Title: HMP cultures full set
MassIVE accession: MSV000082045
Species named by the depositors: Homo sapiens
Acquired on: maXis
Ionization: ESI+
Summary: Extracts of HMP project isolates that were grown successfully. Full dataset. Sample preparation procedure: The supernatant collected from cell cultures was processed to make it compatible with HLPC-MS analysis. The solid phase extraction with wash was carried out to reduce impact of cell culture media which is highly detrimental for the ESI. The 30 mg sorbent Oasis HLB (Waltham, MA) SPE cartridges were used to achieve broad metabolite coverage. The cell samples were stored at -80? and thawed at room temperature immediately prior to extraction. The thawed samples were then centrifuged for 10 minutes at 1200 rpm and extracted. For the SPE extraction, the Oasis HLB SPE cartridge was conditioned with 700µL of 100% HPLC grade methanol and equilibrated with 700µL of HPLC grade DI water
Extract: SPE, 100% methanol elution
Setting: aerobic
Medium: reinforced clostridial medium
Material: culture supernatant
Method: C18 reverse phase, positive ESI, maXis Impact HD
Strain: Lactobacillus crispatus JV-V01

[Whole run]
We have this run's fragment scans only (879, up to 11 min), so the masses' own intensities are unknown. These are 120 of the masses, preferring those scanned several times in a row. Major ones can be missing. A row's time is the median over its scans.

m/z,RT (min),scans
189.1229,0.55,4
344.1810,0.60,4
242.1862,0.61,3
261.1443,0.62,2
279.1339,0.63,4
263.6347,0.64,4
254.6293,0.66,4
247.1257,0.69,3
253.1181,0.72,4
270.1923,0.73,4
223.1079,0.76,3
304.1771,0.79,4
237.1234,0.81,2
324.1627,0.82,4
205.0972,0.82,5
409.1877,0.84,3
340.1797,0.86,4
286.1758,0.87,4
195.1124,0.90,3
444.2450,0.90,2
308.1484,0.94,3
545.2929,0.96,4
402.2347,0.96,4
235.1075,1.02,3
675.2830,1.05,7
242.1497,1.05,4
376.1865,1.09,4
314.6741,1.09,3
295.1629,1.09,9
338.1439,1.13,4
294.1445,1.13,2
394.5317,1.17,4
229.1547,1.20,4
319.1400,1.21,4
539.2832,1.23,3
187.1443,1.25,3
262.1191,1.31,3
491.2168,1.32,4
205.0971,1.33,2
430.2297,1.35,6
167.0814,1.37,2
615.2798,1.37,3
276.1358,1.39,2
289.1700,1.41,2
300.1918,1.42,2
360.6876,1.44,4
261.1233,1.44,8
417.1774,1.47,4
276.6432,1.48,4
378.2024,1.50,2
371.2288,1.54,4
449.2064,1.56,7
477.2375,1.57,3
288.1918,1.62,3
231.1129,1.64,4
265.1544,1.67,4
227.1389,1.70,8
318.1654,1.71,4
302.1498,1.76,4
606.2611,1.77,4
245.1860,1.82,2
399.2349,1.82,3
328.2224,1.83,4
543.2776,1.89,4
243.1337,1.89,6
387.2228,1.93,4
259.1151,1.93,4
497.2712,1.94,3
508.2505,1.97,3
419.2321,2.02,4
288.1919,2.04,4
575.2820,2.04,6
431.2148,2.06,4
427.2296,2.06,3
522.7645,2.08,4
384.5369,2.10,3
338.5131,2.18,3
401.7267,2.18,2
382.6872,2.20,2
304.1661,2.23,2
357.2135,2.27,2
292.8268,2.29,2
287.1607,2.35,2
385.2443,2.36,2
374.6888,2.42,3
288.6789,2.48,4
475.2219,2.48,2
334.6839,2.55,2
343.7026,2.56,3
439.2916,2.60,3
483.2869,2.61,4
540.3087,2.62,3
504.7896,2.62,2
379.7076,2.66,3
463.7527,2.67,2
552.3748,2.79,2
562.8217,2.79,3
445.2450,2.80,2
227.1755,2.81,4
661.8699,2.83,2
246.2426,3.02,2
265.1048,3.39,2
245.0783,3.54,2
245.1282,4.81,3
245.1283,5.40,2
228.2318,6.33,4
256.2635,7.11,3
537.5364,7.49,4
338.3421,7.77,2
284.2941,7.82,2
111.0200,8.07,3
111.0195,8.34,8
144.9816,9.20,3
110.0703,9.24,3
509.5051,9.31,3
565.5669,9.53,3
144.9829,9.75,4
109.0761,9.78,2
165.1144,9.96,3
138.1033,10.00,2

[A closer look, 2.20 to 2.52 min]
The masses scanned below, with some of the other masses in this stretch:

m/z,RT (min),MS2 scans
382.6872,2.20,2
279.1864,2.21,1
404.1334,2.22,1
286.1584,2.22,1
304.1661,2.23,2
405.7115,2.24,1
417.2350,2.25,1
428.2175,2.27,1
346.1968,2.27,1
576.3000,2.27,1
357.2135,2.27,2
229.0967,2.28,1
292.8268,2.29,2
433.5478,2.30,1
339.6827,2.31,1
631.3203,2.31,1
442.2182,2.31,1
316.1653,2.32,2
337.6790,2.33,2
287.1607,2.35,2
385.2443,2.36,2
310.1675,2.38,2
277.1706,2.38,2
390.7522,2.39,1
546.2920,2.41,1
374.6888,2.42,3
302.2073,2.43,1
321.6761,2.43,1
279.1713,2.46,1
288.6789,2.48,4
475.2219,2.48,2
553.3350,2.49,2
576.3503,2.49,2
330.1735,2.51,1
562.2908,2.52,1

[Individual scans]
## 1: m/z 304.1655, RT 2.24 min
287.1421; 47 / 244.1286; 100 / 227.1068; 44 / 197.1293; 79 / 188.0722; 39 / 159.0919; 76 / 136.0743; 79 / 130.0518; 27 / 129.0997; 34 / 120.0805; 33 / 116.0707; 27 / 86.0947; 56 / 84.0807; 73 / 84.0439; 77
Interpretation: Ion formula C16H22N3O3+; adduct and structure open. This scan alone may not settle the call. Estimated probability 0.95.
Peaks:
- 84.0439: C4H6NO+
- 84.0807: C5H10N+
- 116.0707: C5H10NO2+
- 130.0518: C8H6N2+•
- 136.0743: C8H10NO+
- 159.0919: C10H11N2+
- 227.1068: C15H15O2+ (loss of CH7N3O)

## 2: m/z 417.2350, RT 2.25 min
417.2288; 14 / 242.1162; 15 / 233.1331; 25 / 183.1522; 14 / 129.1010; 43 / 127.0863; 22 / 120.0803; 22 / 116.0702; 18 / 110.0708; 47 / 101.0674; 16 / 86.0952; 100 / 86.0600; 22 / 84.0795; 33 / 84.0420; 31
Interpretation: Best ion formula, uncertain: C18H33N4O7+. The call may need more than this one scan. Estimated probability 0.54.
Peaks:
- 84.0795: C5H10N+
- 86.0600: C4H8NO+
- 86.0952: C5H12N+
- 110.0708: C5H8N3+
- 116.0702: C5H10NO2+
- 127.0863: C6H11N2O+
- 129.1010: C6H13N2O+
- 242.1162: C15H16NO2+
- 417.2288: C18H33N4O7+ (precursor)

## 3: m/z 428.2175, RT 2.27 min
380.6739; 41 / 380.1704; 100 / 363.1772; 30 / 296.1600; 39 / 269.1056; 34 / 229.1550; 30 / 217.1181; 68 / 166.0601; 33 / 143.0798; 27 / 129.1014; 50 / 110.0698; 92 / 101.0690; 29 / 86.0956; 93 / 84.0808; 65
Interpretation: Low-mass fragments fit 86.0956 C5H12N+, 84.0808 C5H10N+. Candidate ion formulas, none certain: C23H30N3O5+ 0.41.

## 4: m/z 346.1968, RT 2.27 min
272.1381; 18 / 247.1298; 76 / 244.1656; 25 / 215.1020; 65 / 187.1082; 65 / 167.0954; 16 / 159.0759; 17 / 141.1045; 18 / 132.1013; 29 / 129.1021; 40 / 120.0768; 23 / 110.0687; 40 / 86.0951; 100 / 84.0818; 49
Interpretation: Best ion formula, uncertain: C15H28N3O6+. Estimated probability 0.57.
Peaks:
- 86.0951: C5H12N+
- 129.1021: C6H13N2O+
- 132.1013: C6H14NO2+
- 159.0759: C6H11N2O3+
- 187.1082: C8H15N2O3+
- 215.1020: C9H15N2O4+
- 244.1656: C11H22N3O3+
Possible structures for C15H27N3O6 [M+H]+ (probability):
- Val-Asp-Ile, CCC(C)C(NC(=O)C(CC(=O)O)NC(=O)C(N)C(C)C)C(=O)O: 10%
- Val-Asp-Leu, CC(C)CC(NC(=O)C(CC(=O)O)NC(=O)C(N)C(C)C)C(=O)O: 5%
- Asp-Val-Ile, CCC(C)C(NC(=O)C(NC(=O)C(N)CC(=O)O)C(C)C)C(=O)O: 4%
- none of these: 81%

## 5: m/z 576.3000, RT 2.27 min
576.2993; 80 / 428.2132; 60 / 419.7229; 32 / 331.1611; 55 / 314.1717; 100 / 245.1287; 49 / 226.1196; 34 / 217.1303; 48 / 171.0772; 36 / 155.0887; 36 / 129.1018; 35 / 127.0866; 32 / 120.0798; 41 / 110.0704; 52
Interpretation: Unknown.

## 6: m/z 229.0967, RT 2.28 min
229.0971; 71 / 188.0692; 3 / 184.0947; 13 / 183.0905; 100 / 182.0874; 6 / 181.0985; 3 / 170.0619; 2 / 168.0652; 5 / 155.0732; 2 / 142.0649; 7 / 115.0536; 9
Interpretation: [M+H]+ of C13H12N2O2; best candidate, uncertain: CC1=NC(C(=O)O)Cc2c1[nH]c1ccccc21. This scan alone may not settle the call. Estimated probability 0.56.
Peaks:
- 115.0536: C9H7+
- 142.0649: C10H8N+ (loss of C3H5NO2)
- 183.0905: C12H11N2+ (loss of CH2O2)
- 229.0971: C13H13N2O2+ (precursor)
Possible structures for C13H12N2O2 [M+H]+ (probability):
- CC1=NC(C(=O)O)Cc2c1[nH]c1ccccc21: 56%
- none of these: 44%

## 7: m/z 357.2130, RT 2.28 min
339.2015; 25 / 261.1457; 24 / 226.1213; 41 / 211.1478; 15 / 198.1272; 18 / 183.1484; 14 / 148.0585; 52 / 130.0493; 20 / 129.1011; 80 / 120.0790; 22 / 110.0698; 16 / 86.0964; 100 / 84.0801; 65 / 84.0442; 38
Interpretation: Ion C16H29N4O5+, likely [M+H]+ of C16H28N4O5; structure open. Estimated probability 0.83.
Peaks:
- 84.0442: C4H6NO+
- 84.0801: C5H10N+
- 86.0964: C5H12N+
- 110.0698: C5H8N3+
- 129.1011: C6H13N2O+
- 130.0493: C5H8NO3+
- 183.1484: C10H19N2O+
- 198.1272: C14H16N+
- 226.1213: C15H16NO+
- 261.1457: C14H19N3O2+•
- 339.2015: C16H27N4O4+ (loss of H2O)

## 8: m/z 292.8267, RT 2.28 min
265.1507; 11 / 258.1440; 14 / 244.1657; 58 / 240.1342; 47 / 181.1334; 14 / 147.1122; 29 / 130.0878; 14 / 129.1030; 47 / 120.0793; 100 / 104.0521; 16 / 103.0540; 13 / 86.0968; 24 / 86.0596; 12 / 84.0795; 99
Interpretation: Low-mass fragments fit 86.0968 C5H12N+, 86.0596 C4H8NO+, 84.0795 C5H10N+.

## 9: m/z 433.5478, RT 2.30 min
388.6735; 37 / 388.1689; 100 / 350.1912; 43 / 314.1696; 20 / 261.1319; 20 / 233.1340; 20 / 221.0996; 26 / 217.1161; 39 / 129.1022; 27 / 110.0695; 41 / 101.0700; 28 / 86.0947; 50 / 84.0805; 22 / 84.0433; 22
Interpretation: Low-mass fragments fit 101.0700 C4H9N2O+, 84.0805 C5H10N+.

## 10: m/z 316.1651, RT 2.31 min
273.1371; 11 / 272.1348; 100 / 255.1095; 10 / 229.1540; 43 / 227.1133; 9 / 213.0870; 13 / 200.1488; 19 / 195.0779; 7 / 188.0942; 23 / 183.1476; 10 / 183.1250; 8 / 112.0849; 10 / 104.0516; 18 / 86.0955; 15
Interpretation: Best ion formula, uncertain: C17H22N3O3+. Another ion of the same compound would help confirm this.

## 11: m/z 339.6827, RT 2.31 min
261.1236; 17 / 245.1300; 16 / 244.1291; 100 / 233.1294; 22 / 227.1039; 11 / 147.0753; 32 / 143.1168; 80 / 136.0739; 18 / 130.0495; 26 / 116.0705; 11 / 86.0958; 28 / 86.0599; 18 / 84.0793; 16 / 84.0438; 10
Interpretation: Low-mass fragments fit 130.0495 C5H8NO3+, 116.0705 C5H10NO2+, 86.0958 C5H12N+, 86.0599 C4H8NO+, 84.0793 C5H10N+, 84.0438 C4H6NO+.

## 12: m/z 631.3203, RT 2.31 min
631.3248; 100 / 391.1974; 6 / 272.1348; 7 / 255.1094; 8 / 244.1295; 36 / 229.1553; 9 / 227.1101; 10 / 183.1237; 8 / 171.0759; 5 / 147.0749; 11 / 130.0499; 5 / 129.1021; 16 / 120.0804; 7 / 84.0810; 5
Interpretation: Ion C26H47N8O8S+, likely [M+H]+ of C26H46N8O8S; structure open. This scan alone may not settle the call. Estimated probability 0.88.
Peaks:
- 84.0810: C5H10N+
- 129.1021: C6H13N2O+
- 130.0499: C5H8NO3+
- 147.0749: C5H11N2O3+
- 171.0759: C7H11N2O3+
- 183.1237: C8H15N4O+
- 229.1553: C11H21N2O3+
- 631.3248: C26H47N8O8S+ (precursor)

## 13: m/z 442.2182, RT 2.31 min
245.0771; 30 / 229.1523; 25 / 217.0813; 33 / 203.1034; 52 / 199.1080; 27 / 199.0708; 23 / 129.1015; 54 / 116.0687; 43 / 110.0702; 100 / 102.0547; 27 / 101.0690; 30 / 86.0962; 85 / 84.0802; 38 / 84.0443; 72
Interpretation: Low-mass fragments fit 102.0547 C4H8NO2+, 86.0962 C5H12N+, 84.0802 C5H10N+, 84.0443 C4H6NO+.

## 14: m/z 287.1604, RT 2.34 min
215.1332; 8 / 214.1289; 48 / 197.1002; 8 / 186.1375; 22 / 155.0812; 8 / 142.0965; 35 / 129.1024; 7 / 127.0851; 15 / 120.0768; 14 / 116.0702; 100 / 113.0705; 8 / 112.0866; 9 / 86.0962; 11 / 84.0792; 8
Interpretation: Low-mass fragments fit 129.1024 C6H13N2O+, 116.0702 C5H10NO2+, 113.0705 C5H9N2O+, 86.0962 C5H12N+, 84.0792 C5H10N+.

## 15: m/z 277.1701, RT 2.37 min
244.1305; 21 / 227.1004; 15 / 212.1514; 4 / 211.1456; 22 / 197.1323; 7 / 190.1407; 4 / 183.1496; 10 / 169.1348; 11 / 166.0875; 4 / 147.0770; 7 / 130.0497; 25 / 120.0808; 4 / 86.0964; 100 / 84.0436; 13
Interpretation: Low-mass fragments fit 86.0964 C5H12N+, 84.0436 C4H6NO+. Candidate ion formulas, none certain: C19H21N2+ 0.41.

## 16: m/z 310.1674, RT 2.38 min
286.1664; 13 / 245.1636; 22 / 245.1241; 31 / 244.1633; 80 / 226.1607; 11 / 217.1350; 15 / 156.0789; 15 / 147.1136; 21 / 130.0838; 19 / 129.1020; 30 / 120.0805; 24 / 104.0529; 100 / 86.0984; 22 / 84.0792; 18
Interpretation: Low-mass fragments fit 84.0792 C5H10N+.

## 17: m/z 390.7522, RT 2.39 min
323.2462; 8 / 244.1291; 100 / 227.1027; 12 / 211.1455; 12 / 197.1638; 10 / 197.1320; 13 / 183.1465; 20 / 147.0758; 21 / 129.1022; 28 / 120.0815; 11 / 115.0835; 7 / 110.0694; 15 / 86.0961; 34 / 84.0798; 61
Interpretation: Low-mass fragments fit 86.0961 C5H12N+, 84.0798 C5H10N+.

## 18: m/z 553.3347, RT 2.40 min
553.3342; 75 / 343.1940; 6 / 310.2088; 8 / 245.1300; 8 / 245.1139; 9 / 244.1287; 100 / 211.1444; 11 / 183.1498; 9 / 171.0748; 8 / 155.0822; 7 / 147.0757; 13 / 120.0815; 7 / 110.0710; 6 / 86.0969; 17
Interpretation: Ion C26H45N6O7+, likely [M+H]+ of C26H44N6O7; structure open. This scan alone may not settle the call. Estimated probability 0.70.
Peaks:
- 86.0969: C5H12N+
- 110.0710: C5H8N3+
- 147.0757: C5H11N2O3+
- 171.0748: C7H11N2O3+
- 183.1498: C10H19N2O+
- 211.1444: C11H19N2O2+
- 244.1287: C10H18N3O4+
- 553.3342: C26H45N6O7+ (precursor)
Possible structures for C26H44N6O7 [M+H]+ (probability):
- CC(C)CC(N)C(=O)N1CCCC1C(=O)NC(C(=O)N1CCCC1C(=O)NC(CCC(N)=O)C(=O)O)C(C)C: 24%
- none of these: 76%

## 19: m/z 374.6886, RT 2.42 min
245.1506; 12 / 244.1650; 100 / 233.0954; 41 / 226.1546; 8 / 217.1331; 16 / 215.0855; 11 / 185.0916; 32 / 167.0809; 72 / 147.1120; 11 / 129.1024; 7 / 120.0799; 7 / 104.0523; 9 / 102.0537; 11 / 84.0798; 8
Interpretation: Low-mass fragments fit 129.1024 C6H13N2O+, 102.0537 C4H8NO2+, 84.0798 C5H10N+.

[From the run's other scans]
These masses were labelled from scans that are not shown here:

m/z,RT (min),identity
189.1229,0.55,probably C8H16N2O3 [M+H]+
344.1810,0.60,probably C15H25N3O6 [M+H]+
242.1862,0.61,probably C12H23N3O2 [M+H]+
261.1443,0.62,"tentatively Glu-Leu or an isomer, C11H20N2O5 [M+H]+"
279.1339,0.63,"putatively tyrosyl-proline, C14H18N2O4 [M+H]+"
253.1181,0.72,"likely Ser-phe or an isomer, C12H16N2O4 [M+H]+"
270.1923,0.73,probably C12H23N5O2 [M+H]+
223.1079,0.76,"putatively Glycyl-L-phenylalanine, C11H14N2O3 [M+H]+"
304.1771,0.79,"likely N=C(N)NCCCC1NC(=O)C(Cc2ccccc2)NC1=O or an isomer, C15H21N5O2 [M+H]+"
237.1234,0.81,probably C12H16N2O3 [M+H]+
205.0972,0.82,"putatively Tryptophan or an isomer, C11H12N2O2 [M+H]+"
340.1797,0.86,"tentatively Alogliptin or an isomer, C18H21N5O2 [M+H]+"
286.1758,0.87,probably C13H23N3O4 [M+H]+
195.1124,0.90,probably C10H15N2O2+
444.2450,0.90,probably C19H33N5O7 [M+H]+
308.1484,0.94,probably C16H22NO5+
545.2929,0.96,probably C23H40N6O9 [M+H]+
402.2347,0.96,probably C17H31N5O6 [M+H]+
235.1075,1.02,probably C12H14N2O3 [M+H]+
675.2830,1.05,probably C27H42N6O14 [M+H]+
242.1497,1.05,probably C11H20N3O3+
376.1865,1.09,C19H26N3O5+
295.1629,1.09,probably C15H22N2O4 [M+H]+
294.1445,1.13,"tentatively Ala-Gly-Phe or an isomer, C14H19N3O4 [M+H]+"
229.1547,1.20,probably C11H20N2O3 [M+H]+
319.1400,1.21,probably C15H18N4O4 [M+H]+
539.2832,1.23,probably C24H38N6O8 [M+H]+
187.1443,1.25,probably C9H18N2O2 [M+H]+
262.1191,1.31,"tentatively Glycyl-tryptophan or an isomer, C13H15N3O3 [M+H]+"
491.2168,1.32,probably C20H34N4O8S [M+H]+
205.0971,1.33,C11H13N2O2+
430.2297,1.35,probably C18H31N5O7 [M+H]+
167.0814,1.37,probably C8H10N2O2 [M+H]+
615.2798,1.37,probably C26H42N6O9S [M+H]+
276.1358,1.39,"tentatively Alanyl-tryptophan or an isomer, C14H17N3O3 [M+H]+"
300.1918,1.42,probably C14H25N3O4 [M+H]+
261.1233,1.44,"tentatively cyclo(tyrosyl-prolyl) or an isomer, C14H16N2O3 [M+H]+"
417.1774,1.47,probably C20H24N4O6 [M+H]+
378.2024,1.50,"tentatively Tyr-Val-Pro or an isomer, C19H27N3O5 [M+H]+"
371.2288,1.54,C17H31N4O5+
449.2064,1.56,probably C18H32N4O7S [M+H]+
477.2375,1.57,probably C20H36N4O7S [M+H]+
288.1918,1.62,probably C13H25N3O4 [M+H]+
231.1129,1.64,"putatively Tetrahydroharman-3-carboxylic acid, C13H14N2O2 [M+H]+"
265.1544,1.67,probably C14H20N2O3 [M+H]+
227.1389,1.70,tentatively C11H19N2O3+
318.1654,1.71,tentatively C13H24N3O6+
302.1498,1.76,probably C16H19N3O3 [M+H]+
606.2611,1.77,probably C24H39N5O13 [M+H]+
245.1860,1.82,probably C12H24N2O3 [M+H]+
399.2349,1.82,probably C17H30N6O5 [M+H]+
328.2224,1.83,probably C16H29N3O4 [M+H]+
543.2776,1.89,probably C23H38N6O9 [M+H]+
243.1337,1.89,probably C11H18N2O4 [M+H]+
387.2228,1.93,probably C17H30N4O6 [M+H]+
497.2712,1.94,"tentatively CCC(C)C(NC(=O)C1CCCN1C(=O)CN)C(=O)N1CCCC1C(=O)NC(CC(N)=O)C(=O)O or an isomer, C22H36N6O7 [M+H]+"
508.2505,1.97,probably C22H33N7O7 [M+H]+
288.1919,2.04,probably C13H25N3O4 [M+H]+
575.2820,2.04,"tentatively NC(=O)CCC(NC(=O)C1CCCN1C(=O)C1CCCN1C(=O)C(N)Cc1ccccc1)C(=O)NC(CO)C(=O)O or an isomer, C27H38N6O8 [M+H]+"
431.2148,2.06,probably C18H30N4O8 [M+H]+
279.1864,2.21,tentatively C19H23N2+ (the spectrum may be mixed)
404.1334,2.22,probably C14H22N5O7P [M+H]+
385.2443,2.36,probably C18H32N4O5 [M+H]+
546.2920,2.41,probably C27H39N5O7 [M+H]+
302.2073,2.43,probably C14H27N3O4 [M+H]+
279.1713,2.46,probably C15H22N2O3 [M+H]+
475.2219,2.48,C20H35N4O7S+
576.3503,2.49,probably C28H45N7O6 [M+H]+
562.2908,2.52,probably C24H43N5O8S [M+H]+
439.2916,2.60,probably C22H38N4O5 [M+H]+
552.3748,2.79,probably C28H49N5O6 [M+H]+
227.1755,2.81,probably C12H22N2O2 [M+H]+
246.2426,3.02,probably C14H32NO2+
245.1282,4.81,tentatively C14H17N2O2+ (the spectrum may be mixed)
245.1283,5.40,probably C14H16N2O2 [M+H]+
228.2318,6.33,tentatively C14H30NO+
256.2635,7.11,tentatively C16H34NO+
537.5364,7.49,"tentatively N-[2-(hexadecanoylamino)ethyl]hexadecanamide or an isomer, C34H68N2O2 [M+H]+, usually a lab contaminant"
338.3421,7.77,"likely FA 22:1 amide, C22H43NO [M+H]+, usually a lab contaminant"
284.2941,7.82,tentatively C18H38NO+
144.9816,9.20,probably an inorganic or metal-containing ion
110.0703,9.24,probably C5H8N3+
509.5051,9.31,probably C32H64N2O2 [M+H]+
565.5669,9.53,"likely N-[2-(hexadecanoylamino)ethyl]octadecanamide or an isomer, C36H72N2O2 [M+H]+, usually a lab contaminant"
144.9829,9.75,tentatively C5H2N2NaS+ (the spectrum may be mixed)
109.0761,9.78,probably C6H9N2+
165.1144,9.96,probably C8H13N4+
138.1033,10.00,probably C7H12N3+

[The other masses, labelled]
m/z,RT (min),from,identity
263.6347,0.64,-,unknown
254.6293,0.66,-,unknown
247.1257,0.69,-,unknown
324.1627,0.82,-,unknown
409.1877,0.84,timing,probably [2M+H]+ of the molecule that gives 205.0972 (putatively Tryptophan or an isomer)
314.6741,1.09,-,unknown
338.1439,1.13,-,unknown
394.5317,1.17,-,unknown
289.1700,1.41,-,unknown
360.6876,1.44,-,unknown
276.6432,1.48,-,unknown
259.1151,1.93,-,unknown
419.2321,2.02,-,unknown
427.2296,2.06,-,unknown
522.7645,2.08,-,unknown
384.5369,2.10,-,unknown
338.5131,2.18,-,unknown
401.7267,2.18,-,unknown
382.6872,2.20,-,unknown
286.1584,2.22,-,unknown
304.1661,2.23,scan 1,probably C16H22N3O3+
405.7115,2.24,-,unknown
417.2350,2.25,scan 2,tentatively C18H33N4O7+
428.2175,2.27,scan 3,unknown
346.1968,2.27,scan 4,tentatively C15H28N3O6+
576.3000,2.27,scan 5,unknown
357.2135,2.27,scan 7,probably C16H28N4O5 [M+H]+
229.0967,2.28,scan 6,"tentatively CC1=NC(C(=O)O)Cc2c1[nH]c1ccccc21, C13H12N2O2 [M+H]+"
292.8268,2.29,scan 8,unknown
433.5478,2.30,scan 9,unknown
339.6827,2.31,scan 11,unknown
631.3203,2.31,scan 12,probably C26H46N8O8S [M+H]+
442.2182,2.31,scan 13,unknown
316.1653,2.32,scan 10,tentatively C17H22N3O3+
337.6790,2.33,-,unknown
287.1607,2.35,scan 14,unknown
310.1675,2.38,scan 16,unknown
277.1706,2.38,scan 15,unknown
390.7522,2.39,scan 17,unknown
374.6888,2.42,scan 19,unknown
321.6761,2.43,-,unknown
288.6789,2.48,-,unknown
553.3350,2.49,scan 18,probably C26H44N6O7 [M+H]+
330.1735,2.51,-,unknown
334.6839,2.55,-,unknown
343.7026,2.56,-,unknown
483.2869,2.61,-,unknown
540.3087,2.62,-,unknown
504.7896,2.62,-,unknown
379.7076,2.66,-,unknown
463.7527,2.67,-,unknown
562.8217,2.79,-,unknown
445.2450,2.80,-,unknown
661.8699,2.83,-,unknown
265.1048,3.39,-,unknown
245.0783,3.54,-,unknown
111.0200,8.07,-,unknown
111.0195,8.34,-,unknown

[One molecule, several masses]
- At 0.82 min, 2 masses probably come from one molecule, putatively Tryptophan or an isomer (C11H12N2O2): 205.0972 [M+H]+ and 409.1877 [2M+H]+.